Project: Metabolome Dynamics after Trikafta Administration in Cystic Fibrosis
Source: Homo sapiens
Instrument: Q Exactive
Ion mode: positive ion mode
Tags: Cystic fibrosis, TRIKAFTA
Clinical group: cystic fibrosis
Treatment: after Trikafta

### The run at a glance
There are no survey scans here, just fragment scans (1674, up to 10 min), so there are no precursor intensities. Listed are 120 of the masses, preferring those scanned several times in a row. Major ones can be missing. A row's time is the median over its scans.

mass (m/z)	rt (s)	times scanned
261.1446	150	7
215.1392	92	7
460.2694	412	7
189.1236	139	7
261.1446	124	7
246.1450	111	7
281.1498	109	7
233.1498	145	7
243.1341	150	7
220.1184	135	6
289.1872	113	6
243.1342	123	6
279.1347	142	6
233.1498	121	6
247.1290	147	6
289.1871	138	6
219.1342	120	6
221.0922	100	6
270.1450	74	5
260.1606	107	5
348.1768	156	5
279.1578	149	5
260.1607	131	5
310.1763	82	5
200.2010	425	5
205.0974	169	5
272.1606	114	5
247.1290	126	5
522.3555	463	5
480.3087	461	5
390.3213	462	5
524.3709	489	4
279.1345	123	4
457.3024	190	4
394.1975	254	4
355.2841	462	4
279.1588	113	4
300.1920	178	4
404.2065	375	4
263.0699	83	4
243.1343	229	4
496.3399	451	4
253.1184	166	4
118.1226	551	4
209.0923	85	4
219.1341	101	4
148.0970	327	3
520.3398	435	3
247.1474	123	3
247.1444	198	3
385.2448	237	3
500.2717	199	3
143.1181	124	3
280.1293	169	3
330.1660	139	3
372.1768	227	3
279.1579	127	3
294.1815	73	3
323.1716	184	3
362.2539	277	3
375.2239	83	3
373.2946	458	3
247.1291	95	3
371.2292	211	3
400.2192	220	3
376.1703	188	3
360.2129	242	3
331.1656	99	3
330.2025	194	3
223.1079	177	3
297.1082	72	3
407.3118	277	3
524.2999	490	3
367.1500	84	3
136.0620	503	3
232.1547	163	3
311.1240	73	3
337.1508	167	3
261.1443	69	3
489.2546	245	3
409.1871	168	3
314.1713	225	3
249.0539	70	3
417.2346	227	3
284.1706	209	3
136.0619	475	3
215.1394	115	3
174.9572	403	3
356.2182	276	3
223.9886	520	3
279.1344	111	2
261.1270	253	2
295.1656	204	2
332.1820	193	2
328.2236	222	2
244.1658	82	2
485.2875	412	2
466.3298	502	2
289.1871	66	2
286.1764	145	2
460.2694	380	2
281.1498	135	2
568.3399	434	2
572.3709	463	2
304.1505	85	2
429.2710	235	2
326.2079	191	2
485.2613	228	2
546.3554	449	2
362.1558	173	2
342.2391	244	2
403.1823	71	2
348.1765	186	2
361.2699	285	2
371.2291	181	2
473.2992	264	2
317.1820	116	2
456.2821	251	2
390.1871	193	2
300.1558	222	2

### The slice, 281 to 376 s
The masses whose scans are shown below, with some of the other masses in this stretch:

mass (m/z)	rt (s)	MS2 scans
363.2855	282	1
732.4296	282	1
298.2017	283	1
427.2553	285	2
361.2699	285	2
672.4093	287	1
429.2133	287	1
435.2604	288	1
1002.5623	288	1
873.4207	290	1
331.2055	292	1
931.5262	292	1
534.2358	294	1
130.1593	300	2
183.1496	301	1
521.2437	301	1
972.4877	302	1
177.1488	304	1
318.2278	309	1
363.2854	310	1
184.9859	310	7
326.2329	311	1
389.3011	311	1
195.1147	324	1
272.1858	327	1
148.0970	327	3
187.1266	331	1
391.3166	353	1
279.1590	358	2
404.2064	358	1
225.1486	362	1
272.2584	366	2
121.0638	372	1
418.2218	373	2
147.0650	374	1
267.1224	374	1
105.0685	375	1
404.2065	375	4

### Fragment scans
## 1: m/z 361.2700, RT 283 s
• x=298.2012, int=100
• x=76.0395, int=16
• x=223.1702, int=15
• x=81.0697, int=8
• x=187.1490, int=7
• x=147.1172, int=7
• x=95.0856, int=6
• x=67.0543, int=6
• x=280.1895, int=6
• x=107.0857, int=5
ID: Low-mass fragments fit 147.1172 C11H15+, 95.0856 C7H11+, 81.0697 C6H9+, 76.0395 C2H6NO2+, 67.0543 C5H7+. Tentative formulas, best first: C18H37N2O5+, score 0.22. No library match.

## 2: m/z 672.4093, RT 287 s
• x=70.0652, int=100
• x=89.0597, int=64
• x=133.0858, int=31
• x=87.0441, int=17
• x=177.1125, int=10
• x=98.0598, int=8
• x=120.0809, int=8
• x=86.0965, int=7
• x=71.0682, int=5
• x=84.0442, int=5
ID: Low-mass fragments fit 133.0858 C6H13O3+, 120.0809 C8H10N+, 98.0598 C5H8NO+, 89.0597 C4H9O2+, 87.0441 C4H7O2+, 86.0965 C5H12N+, 70.0652 C4H8N+. Possible markers: 133.0858 (polyethylene glycol unit), 89.0597 (polyethylene glycol unit), 70.0652 (proline immonium). Tentative formulas, best first: C31H63NO12P+, score 0.44; C36H59NNaO9+, score 0.13; C38H58NO9+, score 0.09. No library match.

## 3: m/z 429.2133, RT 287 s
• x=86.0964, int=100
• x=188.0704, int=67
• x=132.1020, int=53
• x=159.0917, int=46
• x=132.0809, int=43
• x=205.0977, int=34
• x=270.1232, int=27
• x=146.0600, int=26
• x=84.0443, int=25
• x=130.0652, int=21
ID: Likely formula C22H28N4O5 ([M+H]+, ion C22H29N4O5+). (p = 0.82).
Fragment ions: 270.1232 = C15H16N3O2+ | 205.0977 = C11H13N2O2+ | 188.0704 = C11H10NO2+ | 159.0917 = C10H11N2+ | 146.0600 = C9H8NO+ | 132.1020 = C6H14NO2+ | 132.0809 = C9H10N+ | 130.0652 = C9H8N+ | 86.0964 = C5H12N+ | 84.0443 = C4H6NO+

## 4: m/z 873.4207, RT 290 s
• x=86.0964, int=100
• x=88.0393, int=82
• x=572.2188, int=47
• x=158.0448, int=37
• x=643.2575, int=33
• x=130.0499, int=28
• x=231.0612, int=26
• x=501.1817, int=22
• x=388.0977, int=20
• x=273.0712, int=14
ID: Low-mass fragments fit 158.0448 C6H8NO4+, 130.0499 C5H8NO3+, 88.0393 C3H6NO2+, 86.0964 C5H12N+. Possible markers: 86.0964 (leucine or isoleucine immonium). Formula: undetermined. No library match.

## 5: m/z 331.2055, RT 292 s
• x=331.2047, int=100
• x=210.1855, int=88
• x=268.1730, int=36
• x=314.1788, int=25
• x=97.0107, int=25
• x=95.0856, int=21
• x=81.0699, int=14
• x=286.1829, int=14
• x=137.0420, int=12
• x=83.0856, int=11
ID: Likely formula C16H30N2O3S ([M+H]+, ion C16H31N2O3S+). (p = 0.80).
Fragment ions: 331.2047 = C16H31N2O3S+ (precursor) | 314.1788 = C16H28NO3S+ loss of NH3 | 286.1829 = C15H28NO2S+ loss of CH3NO | 268.1730 = C15H26NOS+ loss of CH5NO2 | 210.1855 = C13H24NO+ | 137.0420 = C8H9S+ | 97.0107 = C5H5S+ | 95.0856 = C7H11+ | 83.0856 = C6H11+ | 81.0699 = C6H9+

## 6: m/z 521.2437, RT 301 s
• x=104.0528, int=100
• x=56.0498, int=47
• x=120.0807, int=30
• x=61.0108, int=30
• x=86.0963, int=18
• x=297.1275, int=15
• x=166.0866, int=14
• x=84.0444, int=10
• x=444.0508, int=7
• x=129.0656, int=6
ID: Likely formula C25H36N4O6S ([M+H]+, ion C25H37N4O6S+). (p = 0.89).
Fragment ions: 166.0866 = C9H12NO2+ | 129.0656 = C5H9N2O2+ | 120.0807 = C8H10N+ | 104.0528 = C4H10NS+ | 86.0963 = C5H12N+ | 84.0444 = C4H6NO+ | 61.0108 = C2H5S+ | 56.0498 = C3H6N+

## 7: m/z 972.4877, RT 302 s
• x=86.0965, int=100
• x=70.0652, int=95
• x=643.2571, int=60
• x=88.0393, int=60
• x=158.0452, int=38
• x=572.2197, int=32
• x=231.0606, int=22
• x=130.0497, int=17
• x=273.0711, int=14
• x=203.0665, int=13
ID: Low-mass fragments fit 130.0497 C5H8NO3+, 88.0393 C3H6NO2+, 86.0965 C5H12N+, 70.0652 C4H8N+. Possible markers: 86.0965 (leucine or isoleucine immonium), 70.0652 (proline immonium). Formula: undetermined. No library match.

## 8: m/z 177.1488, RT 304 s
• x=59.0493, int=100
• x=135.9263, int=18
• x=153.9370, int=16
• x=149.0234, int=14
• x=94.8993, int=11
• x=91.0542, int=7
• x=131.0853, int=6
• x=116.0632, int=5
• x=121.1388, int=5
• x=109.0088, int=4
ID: Tentative composition C9H21O3+. (p = 0.53).
Fragment ions: 59.0493 = C3H7O+

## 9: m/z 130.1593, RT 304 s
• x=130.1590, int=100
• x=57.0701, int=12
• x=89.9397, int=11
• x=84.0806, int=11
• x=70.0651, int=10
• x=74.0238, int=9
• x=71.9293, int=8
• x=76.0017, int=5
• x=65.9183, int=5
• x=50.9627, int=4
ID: Ion formula C8H20N+; adduct and structure open.

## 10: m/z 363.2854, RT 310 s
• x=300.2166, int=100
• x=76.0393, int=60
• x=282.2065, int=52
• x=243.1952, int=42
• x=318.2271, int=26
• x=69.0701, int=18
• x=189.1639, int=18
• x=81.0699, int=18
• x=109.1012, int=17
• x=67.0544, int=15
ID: Tentative composition C18H39N2O5+. (p = 0.59).
Structure candidates for C18H35NO5 [M+NH4]+, most likely first: O=C(O)CNC(=O)CCCCCCCCC(O)CCCCCCO (in silico) 0.11 | something else 0.89
Fragment ions: 318.2271 = C16H32NO5+ loss of C2H7N | 300.2166 = C16H30NO4+ | 282.2065 = C16H28NO3+ | 243.1952 = C14H27O3+ | 189.1639 = C14H21+ | 109.1012 = C8H13+ | 81.0699 = C6H9+ | 76.0393 = C2H6NO2+ | 69.0701 = C5H9+ | 67.0544 = C5H7+

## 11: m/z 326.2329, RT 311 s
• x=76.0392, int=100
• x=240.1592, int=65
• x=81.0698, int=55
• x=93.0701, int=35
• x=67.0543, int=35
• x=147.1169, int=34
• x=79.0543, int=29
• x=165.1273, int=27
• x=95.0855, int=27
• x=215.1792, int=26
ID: Tentative composition C18H32NO4+. The call may need more than this one scan. (p = 0.72).
Fragment ions: 240.1592 = C13H22NO3+ loss of C5H10O | 215.1792 = C16H23+ | 165.1273 = C11H17O+ | 147.1169 = C11H15+ | 95.0855 = C7H11+ | 93.0701 = C7H9+ | 81.0698 = C6H9+ | 79.0543 = C6H7+ | 67.0543 = C5H7+

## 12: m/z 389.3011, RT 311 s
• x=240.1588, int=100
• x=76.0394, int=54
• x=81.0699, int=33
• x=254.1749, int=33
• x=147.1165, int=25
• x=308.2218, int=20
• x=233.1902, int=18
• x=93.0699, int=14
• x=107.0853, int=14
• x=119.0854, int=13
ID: Low-mass fragments fit 147.1165 C11H15+, 119.0854 C9H11+, 107.0853 C8H11+, 93.0699 C7H9+, 81.0699 C6H9+, 76.0394 C2H6NO2+. Tentative formulas, best first: C20H41N2O5+, score 0.08. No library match.

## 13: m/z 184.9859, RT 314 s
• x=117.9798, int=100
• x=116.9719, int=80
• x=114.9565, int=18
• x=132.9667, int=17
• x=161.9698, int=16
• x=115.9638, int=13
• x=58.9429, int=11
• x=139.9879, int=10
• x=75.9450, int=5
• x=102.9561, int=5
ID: Reads as inorganic or metal-containing ion. (p = 0.80)

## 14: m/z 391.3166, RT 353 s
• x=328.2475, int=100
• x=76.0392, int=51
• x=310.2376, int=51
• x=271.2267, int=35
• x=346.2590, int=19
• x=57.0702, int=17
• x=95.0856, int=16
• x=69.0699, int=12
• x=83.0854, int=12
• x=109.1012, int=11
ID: Mass differences fit C2H7N to 346.2590. Low-mass fragments fit 109.1012 C8H13+, 95.0856 C7H11+, 83.0854 C6H11+, 76.0392 C2H6NO2+, 69.0699 C5H9+, 57.0702 C4H9+. Tentative formulas, best first: C20H43N2O5+, score 0.48. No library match.

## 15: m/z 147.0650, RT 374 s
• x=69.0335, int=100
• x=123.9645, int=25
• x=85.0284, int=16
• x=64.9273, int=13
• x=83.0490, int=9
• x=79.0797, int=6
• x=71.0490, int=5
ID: Likely formula C6H10O4 ([M+H]+, ion C6H11O4+). (p = 0.71).
Structure candidates for C6H10O4 [M+H]+, most likely first: Isosorbide, OC1COC2C(O)COC12 0.45 | 4-methoxy-3,7-dioxabicyclo[4.1.0]heptan-5-ol, COC1OCC2OC2C1O 0.04 | 3-methoxy-2,5-dioxabicyclo[2.2.1]heptan-7-ol, COC1OC2COC1C2O 0.03 | something else 0.48
Fragment ions: 85.0284 = C4H5O2+ loss of C2H6O2 | 83.0490 = C5H7O+ loss of CH2O2 + H2O | 71.0490 = C4H7O+ loss of C2H4O3 | 69.0335 = C4H5O+ loss of C2H6O3

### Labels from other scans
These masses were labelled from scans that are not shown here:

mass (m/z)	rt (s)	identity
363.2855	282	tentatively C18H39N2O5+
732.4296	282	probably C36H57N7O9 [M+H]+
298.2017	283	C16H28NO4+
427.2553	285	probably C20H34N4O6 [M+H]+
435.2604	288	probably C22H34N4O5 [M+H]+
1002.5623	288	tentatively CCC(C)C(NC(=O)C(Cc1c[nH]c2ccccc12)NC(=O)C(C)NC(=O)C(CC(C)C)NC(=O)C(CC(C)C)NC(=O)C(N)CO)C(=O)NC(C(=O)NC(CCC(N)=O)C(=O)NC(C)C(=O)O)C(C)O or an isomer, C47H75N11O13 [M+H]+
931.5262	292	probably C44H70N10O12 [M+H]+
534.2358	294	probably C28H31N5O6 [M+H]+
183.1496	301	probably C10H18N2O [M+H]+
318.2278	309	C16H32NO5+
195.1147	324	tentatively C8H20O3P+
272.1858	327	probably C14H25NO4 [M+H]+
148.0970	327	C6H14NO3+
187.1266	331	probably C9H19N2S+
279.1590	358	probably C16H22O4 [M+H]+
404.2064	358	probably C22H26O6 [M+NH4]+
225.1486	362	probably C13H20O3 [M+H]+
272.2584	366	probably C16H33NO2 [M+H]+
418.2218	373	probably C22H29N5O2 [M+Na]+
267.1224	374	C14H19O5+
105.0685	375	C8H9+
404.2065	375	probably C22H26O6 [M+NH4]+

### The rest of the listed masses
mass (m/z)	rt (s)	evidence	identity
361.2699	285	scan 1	not assigned
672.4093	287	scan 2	not assigned
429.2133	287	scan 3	probably C22H28N4O5 [M+H]+
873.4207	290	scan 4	not assigned
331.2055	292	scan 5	probably C16H30N2O3S [M+H]+
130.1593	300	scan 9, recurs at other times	probably C8H20N+ (perhaps background, or a peak's tail)
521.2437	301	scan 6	probably C25H36N4O6S [M+H]+
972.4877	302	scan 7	not assigned
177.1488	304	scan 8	tentatively C9H21O3+
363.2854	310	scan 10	tentatively C18H39N2O5+
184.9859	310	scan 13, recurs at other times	probably an inorganic or metal-containing ion (perhaps background, or a peak's tail)
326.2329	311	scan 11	tentatively C18H32NO4+
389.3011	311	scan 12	not assigned
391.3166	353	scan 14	not assigned
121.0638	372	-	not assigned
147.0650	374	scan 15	probably C6H10O4 [M+H]+